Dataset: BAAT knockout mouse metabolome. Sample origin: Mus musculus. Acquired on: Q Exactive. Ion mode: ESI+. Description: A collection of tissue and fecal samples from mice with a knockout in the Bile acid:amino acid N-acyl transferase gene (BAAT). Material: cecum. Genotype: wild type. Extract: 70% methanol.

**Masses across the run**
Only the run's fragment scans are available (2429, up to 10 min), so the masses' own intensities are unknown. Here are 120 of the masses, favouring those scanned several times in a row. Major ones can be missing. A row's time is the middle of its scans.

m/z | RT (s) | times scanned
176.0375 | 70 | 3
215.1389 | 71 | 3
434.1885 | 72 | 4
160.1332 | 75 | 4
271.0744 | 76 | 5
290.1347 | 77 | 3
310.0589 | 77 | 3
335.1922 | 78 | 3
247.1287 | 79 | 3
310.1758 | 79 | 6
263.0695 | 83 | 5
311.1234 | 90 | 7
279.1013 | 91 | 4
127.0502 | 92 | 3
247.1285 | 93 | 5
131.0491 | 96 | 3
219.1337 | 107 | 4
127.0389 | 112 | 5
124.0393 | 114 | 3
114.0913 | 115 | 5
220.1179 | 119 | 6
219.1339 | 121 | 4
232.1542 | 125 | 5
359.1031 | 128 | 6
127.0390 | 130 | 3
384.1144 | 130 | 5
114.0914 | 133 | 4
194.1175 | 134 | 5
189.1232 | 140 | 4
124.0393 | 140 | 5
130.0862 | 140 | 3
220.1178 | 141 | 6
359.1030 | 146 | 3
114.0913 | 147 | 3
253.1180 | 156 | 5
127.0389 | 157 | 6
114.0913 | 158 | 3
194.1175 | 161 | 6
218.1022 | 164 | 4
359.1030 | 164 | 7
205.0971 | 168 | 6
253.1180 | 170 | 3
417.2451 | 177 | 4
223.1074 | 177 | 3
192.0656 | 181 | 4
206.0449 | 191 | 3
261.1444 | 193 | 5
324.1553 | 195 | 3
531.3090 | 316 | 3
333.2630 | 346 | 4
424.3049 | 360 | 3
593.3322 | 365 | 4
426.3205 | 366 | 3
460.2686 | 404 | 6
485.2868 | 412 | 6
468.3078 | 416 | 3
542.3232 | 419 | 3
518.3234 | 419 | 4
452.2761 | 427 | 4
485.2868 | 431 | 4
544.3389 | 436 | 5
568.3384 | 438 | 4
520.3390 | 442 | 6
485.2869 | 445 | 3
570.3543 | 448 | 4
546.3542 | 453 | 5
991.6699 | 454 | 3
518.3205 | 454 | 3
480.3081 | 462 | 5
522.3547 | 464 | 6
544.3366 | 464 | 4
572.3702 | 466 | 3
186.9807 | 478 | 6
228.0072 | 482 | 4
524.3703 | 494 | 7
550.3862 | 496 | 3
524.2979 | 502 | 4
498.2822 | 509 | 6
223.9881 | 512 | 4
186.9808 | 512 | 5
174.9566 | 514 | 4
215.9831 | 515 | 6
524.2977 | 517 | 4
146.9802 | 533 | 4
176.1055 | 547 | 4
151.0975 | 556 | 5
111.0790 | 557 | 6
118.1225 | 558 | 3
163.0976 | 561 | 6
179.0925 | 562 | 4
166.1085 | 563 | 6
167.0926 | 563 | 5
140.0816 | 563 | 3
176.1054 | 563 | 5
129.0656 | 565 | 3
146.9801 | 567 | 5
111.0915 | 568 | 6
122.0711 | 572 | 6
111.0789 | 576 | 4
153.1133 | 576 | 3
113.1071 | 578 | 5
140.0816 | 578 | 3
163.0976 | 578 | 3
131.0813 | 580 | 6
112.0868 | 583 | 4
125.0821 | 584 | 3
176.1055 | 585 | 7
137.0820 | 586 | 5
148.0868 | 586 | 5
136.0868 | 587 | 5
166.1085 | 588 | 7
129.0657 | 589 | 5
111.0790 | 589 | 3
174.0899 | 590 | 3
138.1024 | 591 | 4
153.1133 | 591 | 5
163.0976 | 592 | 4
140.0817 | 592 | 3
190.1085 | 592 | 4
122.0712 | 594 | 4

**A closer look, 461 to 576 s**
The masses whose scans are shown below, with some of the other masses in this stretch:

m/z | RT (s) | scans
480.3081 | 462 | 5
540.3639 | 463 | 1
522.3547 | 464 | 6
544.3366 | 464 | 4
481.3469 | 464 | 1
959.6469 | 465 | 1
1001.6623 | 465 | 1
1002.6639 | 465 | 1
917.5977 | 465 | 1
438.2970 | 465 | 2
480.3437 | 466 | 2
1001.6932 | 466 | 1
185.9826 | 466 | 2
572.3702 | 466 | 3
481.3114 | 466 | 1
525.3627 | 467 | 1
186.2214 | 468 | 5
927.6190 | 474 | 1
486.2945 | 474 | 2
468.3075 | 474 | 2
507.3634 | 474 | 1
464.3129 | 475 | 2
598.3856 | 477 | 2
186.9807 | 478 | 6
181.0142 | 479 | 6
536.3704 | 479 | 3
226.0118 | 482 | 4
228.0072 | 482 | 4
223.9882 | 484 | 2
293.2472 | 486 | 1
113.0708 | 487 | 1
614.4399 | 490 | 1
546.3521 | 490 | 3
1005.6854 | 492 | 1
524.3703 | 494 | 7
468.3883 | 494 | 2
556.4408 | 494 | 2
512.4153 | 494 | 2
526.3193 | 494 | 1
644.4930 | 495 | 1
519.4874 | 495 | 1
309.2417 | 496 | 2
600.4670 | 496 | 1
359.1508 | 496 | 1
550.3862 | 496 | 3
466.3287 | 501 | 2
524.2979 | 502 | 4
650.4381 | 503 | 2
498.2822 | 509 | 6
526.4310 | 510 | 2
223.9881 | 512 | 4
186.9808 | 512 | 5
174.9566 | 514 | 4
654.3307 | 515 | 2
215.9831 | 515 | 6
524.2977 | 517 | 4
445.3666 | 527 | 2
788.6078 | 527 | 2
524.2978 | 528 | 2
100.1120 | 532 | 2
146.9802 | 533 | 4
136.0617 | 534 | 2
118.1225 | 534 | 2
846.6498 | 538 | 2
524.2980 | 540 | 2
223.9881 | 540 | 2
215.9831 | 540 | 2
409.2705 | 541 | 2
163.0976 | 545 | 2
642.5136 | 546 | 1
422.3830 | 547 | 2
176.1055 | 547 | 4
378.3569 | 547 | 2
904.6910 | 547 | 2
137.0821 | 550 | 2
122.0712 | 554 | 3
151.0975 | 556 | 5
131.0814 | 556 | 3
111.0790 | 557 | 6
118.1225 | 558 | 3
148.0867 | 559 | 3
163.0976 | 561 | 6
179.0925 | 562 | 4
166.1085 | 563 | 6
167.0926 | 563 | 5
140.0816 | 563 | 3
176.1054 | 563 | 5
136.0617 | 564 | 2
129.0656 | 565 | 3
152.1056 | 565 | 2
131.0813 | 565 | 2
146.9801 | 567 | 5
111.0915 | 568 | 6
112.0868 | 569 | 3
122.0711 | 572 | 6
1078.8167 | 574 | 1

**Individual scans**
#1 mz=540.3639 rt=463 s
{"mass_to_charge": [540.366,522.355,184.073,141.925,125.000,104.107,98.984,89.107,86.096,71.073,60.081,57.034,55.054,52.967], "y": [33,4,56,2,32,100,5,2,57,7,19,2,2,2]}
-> Ion C26H55NO8P+, likely [M+H]+ of C26H54NO8P; structure open. Confidence 0.95. Class: Glycerophospholipids.
Fragment ions: 60.081 C3H10N+; 86.096 C5H12N+; 98.984 H4O4P+; 104.107 C5H14NO+; 125.000 C2H6O4P+; 184.073 C5H15NO4P+; 522.355 C26H53NO7P+ (loss of H2O); 540.366 precursor

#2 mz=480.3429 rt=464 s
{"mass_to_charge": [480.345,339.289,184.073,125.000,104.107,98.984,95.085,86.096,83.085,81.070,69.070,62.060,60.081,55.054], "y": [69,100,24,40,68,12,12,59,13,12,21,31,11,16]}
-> Ion C24H51NO6P+, likely [M+H]+ of C24H50NO6P; structure open. Confidence 0.86. Class: Glycerophospholipids. This scan alone may not settle the call.
Fragment ions: 55.054 C4H7+; 60.081 C3H10N+; 62.060 C2H8NO+; 69.070 C5H9+; 81.070 C6H9+; 83.085 C6H11+; 86.096 C5H12N+; 95.085 C7H11+; 98.984 H4O4P+; 104.107 C5H14NO+; 125.000 C2H6O4P+; 184.073 C5H15NO4P+; 339.289 C21H39O3+; 480.345 precursor

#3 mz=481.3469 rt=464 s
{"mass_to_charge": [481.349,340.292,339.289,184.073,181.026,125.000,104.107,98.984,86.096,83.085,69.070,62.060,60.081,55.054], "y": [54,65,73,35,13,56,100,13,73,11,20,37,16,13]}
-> Likely the lipid LPC O-16:1 (C24H50NO6P, [M+H]+). What was isolated is the M+1 isotope of that ion. Confidence 0.72.

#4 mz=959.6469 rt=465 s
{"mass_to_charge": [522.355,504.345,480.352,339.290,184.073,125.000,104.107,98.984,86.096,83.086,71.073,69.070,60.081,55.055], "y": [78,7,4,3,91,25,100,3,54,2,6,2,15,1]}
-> By mass alone: 104.107 C5H14NO+, 86.096 C5H12N+, 60.081 C3H10N+.

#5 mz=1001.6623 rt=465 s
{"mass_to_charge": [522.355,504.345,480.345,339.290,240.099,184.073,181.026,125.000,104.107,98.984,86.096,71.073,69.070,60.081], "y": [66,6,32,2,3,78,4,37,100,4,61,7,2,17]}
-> By mass alone: 104.107 C5H14NO+, 86.096 C5H12N+, 60.081 C3H10N+.

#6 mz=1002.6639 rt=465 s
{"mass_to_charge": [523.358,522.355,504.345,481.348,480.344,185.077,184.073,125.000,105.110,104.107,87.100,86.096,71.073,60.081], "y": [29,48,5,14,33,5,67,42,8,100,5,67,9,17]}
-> By mass alone: 104.107 C5H14NO+, 86.096 C5H12N+, 60.081 C3H10N+.

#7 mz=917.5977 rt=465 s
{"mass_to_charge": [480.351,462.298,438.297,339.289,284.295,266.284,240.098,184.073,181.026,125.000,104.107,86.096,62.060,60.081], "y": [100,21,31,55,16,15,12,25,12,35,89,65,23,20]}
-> By mass alone: 104.107 C5H14NO+, 86.096 C5H12N+, 62.060 C2H8NO+, 60.081 C3H10N+.

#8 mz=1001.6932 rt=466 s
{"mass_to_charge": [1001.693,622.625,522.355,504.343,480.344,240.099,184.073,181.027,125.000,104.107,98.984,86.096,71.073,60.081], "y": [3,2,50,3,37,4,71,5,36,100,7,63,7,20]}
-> By mass alone: 104.107 C5H14NO+, 86.096 C5H12N+, 60.081 C3H10N+.

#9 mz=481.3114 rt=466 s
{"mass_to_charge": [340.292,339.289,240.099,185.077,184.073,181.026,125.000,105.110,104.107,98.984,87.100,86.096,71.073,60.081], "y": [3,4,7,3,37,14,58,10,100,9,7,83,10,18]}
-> A weak lead: LPC 15:1, C23H46NO7P, [M+H]+. What was isolated is the M+1 isotope of that ion. Confidence 0.53.

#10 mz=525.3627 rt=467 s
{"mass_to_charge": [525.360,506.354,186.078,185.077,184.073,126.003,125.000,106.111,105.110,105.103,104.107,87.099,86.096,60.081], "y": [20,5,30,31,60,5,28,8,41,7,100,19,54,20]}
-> By mass alone: 104.107 C5H14NO+, 86.096 C5H12N+, 60.081 C3H10N+.

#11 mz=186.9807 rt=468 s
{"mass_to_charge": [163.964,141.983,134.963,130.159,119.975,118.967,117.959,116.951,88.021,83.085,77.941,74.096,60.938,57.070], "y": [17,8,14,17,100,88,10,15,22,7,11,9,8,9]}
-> Reads as inorganic or metal-containing ion. Confidence 0.80.

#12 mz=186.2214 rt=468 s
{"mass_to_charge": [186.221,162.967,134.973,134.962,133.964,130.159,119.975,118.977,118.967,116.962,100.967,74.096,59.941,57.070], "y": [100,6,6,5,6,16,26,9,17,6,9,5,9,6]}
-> Ion formula C12H28N+; adduct and structure open.

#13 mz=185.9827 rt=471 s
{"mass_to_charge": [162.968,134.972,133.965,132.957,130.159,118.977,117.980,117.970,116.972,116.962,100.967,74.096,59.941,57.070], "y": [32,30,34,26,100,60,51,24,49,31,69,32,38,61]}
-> Reads as inorganic or metal-containing ion. Confidence 0.80.

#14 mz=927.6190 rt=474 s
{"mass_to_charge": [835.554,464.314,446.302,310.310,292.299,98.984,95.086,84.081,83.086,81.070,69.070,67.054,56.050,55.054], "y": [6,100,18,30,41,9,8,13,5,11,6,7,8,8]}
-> Tentative composition C46H93N2O12P2+. Confidence 0.53.
Fragment ions: 55.054 C4H7+; 56.050 C3H6N+; 67.054 C5H7+; 69.070 C5H9+; 81.070 C6H9+; 83.086 C6H11+; 84.081 C5H10N+; 95.086 C7H11+; 98.984 H4O4P+; 292.299 C20H38N+; 310.310 C20H40NO+; 446.302 C23H45NO5P+; 835.554 C39H85N2O12P2+ (loss of C7H8)

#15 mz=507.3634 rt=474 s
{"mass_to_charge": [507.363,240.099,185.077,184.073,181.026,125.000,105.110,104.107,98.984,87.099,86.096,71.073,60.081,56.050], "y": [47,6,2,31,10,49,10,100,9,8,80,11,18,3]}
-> Likely the lipid LPC O-18:2 (C26H52NO6P, [M+H]+). What was isolated is the M+1 isotope of that ion. Confidence 0.78.

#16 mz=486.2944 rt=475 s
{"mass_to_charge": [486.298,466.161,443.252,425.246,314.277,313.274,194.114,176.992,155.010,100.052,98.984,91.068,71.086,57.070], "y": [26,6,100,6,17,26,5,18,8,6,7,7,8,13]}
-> Likely the lipid LPE O-18:2 (C23H46NO6P, [M+Na]+). Confidence 0.83.
Fragment ions: 57.070 C4H9+; 71.086 C5H11+; 176.992 C3H7NaO5P+; 313.274 C19H37O3+; 443.252 C21H41NaO6P+ (loss of C2H5N); 486.298 precursor

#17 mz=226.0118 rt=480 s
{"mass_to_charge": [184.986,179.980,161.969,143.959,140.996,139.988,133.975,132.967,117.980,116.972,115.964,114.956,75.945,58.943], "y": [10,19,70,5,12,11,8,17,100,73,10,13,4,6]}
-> Reads as inorganic or metal-containing ion. Confidence 0.80.

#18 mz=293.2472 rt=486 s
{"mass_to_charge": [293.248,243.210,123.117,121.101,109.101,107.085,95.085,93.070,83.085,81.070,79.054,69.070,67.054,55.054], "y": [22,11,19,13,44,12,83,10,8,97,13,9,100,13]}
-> A weak lead: FA 18:3 methyl ester, C19H32O2, [M+H]+. Confidence 0.53.
Fragment ions: 55.054 C4H7+; 67.054 C5H7+; 69.070 C5H9+; 79.054 C6H7+; 81.070 C6H9+; 83.085 C6H11+; 93.070 C7H9+; 95.085 C7H11+; 107.085 C8H11+; 109.101 C8H13+; 121.101 C9H13+; 123.117 C9H15+; 243.210 C18H27+; 293.248 precursor

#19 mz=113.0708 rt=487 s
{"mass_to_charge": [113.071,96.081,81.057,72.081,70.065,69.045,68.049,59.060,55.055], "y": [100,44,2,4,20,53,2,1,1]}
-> Likely OCCn1ccnc1 (C5H8N2O, [M+H]+). Confidence 0.75. Class: Azoles.
Ranked candidates for C5H8N2O [M+H]+: 0.75 OCCn1ccnc1; 0.25 something else
Fragment ions: 69.045 C3H5N2+ (loss of C2H4O); 70.065 C4H8N+ (loss of HNCO); 113.071 precursor

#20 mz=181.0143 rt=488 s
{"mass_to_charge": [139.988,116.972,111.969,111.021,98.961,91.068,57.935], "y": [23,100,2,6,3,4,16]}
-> Reads as inorganic or metal-containing ion. Confidence 0.80.

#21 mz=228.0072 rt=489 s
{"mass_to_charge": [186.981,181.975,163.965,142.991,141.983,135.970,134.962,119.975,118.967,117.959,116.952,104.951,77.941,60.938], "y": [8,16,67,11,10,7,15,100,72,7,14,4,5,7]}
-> Reads as inorganic or metal-containing ion. Confidence 0.80.

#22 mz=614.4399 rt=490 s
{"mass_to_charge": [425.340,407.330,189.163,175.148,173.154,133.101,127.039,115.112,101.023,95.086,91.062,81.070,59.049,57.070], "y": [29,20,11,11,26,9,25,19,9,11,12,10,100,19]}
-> Tentative composition C37H60NO6+. Confidence 0.81.
Fragment ions: 57.070 C4H9+; 59.049 C3H7O+; 81.070 C6H9+; 95.086 C7H11+; 101.023 C4H5O3+; 115.112 C7H15O+; 127.039 C6H7O3+; 133.101 C10H13+; 173.154 C10H21O2+; 175.148 C13H19+; 189.163 C14H21+; 407.330 C29H43O+; 425.340 C29H45O2+

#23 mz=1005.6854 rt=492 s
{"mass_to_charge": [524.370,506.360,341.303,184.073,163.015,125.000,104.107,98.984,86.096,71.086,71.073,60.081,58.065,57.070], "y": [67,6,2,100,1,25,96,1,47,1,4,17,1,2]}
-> By mass alone: 104.107 C5H14NO+, 86.096 C5H12N+, 60.081 C3H10N+.

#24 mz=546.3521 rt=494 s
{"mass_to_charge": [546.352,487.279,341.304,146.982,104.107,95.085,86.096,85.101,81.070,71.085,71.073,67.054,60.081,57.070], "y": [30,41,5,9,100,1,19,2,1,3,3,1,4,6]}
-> Ion C26H54NNaO7P+, likely [M+Na]+ of C26H54NO7P; structure open. Confidence 0.99. Class: Glycerophospholipids.
Fragment ions: 57.070 C4H9+; 86.096 C5H12N+; 104.107 C5H14NO+; 146.982 C2H5NaO4P+; 341.304 C21H41O3+; 487.279 C23H45NaO7P+ (loss of C3H9N); 546.352 precursor

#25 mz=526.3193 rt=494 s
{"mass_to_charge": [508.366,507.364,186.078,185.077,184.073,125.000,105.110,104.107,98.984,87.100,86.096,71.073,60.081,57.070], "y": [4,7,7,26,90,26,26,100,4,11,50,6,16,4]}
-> By mass alone: 104.107 C5H14NO+, 86.096 C5H12N+, 60.081 C3H10N+.

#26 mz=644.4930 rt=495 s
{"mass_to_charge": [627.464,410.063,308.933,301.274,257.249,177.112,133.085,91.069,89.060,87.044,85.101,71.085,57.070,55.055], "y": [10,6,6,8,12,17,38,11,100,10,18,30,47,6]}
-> [M+NH4]+ of C32H66O11; a weak lead is CCCCCCCCCCCCOCCOCCOCCOCCOCCOCCOCCOCCOCCOCCO or something close to it. Confidence 0.52. Class: Organooxygen compounds.
Fragment ions: 55.055 C4H7+; 57.070 C4H9+; 71.085 C5H11+; 85.101 C6H13+; 87.044 C4H7O2+; 89.060 C4H9O2+; 133.085 C6H13O3+; 177.112 C8H17O4+; 301.274 C18H37O3+

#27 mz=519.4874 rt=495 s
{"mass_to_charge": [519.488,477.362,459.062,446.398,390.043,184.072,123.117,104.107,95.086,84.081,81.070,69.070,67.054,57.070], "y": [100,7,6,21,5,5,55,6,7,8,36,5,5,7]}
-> Ion C33H63N2O2+, likely [M+H]+ of C33H62N2O2; structure open. Confidence 0.90.
Ranked candidates for C33H62N2O2 [M+H]+: 0.19 CCCCCCCCCCCCCCCCCCCCC1CC(=O)N(C2CC(C)(C)NC(C)(C)C2)C1=O (in silico); 0.05 CCCCCCCCCCC1(CCCCCCCCCC)CC(=O)N(C2CC(C)(C)NC(C)(C)C2)C1=O; 0.76 something else
Fragment ions: 57.070 C4H9+; 67.054 C5H7+; 69.070 C5H9+; 81.070 C6H9+; 84.081 C5H10N+; 95.086 C7H11+; 104.107 C5H14NO+; 123.117 C9H15+; 446.398 C29H52NO2+ (loss of C4H11N); 519.488 precursor

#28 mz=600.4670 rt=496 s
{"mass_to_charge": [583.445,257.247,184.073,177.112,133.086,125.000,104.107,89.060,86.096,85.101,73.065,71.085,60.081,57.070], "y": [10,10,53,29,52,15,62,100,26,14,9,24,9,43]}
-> By mass alone: 133.086 C6H13O3+, 104.107 C5H14NO+, 89.060 C4H9O2+, 86.096 C5H12N+, 85.101 C6H13+, 73.065 C4H9O+, 71.085 C5H11+, 60.081 C3H10N+, 57.070 C4H9+.

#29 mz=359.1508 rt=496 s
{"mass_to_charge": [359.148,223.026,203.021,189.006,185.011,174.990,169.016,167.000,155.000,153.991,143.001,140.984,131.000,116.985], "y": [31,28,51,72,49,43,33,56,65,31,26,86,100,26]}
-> Reads as metal adduct ion. Confidence 0.81.

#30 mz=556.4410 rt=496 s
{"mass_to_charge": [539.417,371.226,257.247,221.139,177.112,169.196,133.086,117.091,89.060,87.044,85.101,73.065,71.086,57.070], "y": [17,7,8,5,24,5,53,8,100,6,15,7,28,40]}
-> [M+NH4]+ of C28H58O9; probably Octaethylene glycol monododecyl ether, CCCCCCCCCCCCOCCOCCOCCOCCOCCOCCOCCOCCO or a near isomer. Confidence 0.73. Class: Organooxygen compounds.
Fragment ions: 57.070 C4H9+; 71.086 C5H11+; 73.065 C4H9O+; 85.101 C6H13+; 87.044 C4H7O2+; 89.060 C4H9O2+; 117.091 C6H13O2+; 133.086 C6H13O3+; 169.196 C12H25+; 177.112 C8H17O4+; 221.139 C10H21O5+; 257.247 C16H33O2+; 371.226 C16H35O9+; 539.417 C28H59O9+ (loss of NH3)

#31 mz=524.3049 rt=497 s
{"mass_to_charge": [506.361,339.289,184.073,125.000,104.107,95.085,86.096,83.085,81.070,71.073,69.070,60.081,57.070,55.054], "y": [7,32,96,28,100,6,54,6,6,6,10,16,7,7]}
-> By mass alone: 104.107 C5H14NO+, 95.085 C7H11+, 86.096 C5H12N+, 83.085 C6H11+, 81.070 C6H9+, 69.070 C5H9+, 60.081 C3H10N+, 57.070 C4H9+, 55.054 C4H7+.

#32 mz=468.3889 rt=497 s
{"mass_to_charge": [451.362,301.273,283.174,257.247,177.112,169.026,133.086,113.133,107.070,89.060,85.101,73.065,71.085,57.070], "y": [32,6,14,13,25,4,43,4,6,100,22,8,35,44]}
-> [M+NH4]+ of C24H50O7; a weak lead is Hexaethylene glycol monododecyl ether, CCCCCCCCCCCCOCCOCCOCCOCCOCCOCCO or something close to it. Confidence 0.57. Class: Organooxygen compounds.
Fragment ions: 57.070 C4H9+; 71.085 C5H11+; 73.065 C4H9O+; 85.101 C6H13+; 107.070 C4H11O3+; 257.247 C16H33O2+; 283.174 C12H27O7+; 451.362 C24H51O7+ (loss of NH3)

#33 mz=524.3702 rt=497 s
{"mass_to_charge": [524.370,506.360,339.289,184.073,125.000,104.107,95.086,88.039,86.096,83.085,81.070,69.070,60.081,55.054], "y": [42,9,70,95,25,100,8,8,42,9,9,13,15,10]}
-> Comes out with scan 24, and together they fit one molecule, C26H54NO7P, as [M+Na]+ there and [M+H]+ here. [M+H]+ of LPC 18:0, C26H54NO7P (rule-based lipid annotation).
Fragment ions: 55.054 C4H7+; 60.081 C3H10N+; 69.070 C5H9+; 81.070 C6H9+; 83.085 C6H11+; 86.096 C5H12N+; 88.039 C3H6NO2+; 95.086 C7H11+; 104.107 C5H14NO+; 125.000 C2H6O4P+; 184.073 C5H15NO4P+; 339.289 C21H39O3+; 506.360 C26H53NO6P+ (loss of H2O); 524.370 precursor

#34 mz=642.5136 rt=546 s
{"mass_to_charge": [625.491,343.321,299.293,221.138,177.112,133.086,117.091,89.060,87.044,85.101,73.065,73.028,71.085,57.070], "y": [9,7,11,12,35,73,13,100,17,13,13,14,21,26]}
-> [M+NH4]+ of C33H68O10; a weak lead is CCCCCCCCCCCCCCCOCCOCCOCCOCCOCCOCCOCCOCCOCCO or something close to it. Confidence 0.56. Class: Organooxygen compounds.
Fragment ions: 57.070 C4H9+; 71.085 C5H11+; 73.028 C3H5O2+; 73.065 C4H9O+; 85.101 C6H13+; 87.044 C4H7O2+; 89.060 C4H9O2+; 117.091 C6H13O2+; 133.086 C6H13O3+; 177.112 C8H17O4+; 221.138 C10H21O5+; 299.293 C19H39O2+; 343.321 C21H43O3+

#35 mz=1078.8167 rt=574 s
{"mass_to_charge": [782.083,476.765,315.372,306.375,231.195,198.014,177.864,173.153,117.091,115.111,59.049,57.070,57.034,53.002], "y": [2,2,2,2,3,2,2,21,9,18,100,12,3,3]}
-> By mass alone: 173.153 C10H21O2+, 117.091 C6H13O2+, 59.049 C3H7O+, 57.070 C4H9+.

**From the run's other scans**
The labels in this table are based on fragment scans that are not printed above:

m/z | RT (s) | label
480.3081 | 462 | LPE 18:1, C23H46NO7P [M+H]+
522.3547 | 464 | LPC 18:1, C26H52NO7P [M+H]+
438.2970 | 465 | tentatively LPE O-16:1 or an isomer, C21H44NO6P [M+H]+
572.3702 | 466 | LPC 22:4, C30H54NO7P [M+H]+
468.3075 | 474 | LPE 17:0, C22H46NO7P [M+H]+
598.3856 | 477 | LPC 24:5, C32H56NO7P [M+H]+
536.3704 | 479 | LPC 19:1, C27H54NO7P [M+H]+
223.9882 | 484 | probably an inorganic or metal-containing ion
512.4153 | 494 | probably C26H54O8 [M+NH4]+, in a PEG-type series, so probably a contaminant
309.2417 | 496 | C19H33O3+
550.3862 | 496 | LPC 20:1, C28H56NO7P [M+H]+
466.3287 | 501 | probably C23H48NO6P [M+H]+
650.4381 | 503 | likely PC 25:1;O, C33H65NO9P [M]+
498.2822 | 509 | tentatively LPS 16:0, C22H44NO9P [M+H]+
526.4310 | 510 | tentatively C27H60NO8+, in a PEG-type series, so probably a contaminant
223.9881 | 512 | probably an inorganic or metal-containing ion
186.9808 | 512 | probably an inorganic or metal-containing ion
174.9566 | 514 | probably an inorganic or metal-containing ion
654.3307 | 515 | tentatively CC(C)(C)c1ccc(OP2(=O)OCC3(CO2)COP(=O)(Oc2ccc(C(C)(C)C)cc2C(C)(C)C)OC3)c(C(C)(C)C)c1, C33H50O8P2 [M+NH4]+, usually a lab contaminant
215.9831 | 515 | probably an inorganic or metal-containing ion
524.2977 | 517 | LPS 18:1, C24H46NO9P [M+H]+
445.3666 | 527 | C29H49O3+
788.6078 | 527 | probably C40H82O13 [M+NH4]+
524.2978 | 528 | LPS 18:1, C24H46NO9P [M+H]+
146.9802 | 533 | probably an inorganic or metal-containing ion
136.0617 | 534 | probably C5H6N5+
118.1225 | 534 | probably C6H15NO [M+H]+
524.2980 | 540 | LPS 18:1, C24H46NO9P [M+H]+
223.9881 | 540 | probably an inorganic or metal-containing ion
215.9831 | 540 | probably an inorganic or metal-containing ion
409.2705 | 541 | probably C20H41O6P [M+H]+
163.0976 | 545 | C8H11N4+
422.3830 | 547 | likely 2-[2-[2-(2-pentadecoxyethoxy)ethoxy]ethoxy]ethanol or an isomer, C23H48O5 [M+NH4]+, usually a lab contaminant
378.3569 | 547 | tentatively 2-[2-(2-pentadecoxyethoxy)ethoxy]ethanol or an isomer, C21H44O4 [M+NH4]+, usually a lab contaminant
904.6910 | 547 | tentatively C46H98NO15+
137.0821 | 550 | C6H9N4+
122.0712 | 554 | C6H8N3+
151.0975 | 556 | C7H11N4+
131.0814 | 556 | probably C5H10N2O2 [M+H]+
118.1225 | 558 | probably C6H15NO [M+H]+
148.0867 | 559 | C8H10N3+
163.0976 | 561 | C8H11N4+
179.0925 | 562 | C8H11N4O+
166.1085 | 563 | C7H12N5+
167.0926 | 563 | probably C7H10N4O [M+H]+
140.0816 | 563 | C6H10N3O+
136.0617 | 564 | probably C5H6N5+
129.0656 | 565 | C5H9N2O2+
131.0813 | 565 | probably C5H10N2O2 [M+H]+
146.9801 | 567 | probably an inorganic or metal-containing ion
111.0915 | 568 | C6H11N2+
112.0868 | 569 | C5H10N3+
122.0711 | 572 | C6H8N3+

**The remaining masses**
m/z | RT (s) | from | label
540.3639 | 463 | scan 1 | probably C26H54NO8P [M+H]+
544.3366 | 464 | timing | probably [M+Na]+ of the molecule that gives 522.3547 (LPC 18:1)
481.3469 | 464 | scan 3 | perhaps an isotope peak of C24H51NO6P+
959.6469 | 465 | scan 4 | unlabelled
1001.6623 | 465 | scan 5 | unlabelled
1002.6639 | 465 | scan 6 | unlabelled
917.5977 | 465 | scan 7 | unlabelled
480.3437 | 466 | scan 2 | probably C24H50NO6P [M+H]+
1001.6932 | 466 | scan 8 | unlabelled
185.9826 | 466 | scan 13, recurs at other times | probably an inorganic or metal-containing ion (perhaps background, or a peak's tail)
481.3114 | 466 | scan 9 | perhaps an isotope peak of C23H47NO7P+
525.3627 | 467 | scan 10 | unlabelled
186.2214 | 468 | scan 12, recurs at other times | probably C12H28N+ (perhaps background, or a peak's tail)
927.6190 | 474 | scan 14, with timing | probably [2M+H]+ of the molecule that gives 486.2945 (likely LPE O-18:2)
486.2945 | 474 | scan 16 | likely LPE O-18:2, C23H46NO6P [M+Na]+
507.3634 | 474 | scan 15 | perhaps an isotope peak of C26H53NO6P+
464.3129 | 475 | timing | probably [M+H]+ of the molecule that gives 486.2945 (likely LPE O-18:2)
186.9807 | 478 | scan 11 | probably an inorganic or metal-containing ion
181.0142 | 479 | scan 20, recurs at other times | probably an inorganic or metal-containing ion (perhaps background, or a peak's tail)
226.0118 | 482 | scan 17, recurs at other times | probably an inorganic or metal-containing ion (perhaps background, or a peak's tail)
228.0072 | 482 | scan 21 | probably an inorganic or metal-containing ion
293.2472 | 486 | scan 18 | tentatively FA 18:3 methyl ester, C19H32O2 [M+H]+
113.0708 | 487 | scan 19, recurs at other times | likely OCCn1ccnc1, C5H8N2O [M+H]+ (perhaps background, or a peak's tail)
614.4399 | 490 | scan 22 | tentatively C37H60NO6+
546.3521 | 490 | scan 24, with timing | probably [M+Na]+ of the molecule that gives 524.3703 (LPC 18:0)
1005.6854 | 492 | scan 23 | unlabelled
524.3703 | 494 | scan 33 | LPC 18:0, C26H54NO7P [M+H]+
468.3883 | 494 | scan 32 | tentatively Hexaethylene glycol monododecyl ether or an isomer, C24H50O7 [M+NH4]+, usually a lab contaminant
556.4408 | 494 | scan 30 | likely Octaethylene glycol monododecyl ether or an isomer, C28H58O9 [M+NH4]+, usually a lab contaminant
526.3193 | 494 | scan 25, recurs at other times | unlabelled (perhaps background, or a peak's tail)
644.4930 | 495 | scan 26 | tentatively CCCCCCCCCCCCOCCOCCOCCOCCOCCOCCOCCOCCOCCOCCO or an isomer, C32H66O11 [M+NH4]+, usually a lab contaminant
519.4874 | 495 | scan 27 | probably C33H62N2O2 [M+H]+
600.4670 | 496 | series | probably a PEG-type polymer or detergent, one of a series 44.026 Da apart in neutral mass
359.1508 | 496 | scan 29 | probably a metal adduct ion
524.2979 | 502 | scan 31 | unlabelled
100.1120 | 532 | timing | probably [M+H-H2O]+ of the molecule that gives 118.1225 (C6H15NO)
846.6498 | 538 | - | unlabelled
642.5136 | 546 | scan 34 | tentatively CCCCCCCCCCCCCCCOCCOCCOCCOCCOCCOCCOCCOCCOCCO or an isomer, C33H68O10 [M+NH4]+, usually a lab contaminant
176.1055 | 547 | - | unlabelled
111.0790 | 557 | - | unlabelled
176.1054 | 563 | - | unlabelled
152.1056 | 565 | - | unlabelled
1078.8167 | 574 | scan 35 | unlabelled

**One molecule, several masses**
- At 464 s, 2 masses probably come from one molecule, LPC 18:1 (C26H52NO7P): 522.3547 [M+H]+ and 544.3366 [M+Na]+.
- At 474 s, 3 masses probably come from one molecule, likely LPE O-18:2 (C23H46NO6P): 486.2945 [M+Na]+, 464.3129 [M+H]+ and 927.6190 [2M+H]+.
- At 494 s, 2 masses probably come from one molecule, LPC 18:0 (C26H54NO7P): 524.3703 [M+H]+ and 546.3521 [M+Na]+.
- At 534 s, 2 masses probably come from one molecule, C6H15NO: 118.1225 [M+H]+ and 100.1120 [M+H-H2O]+.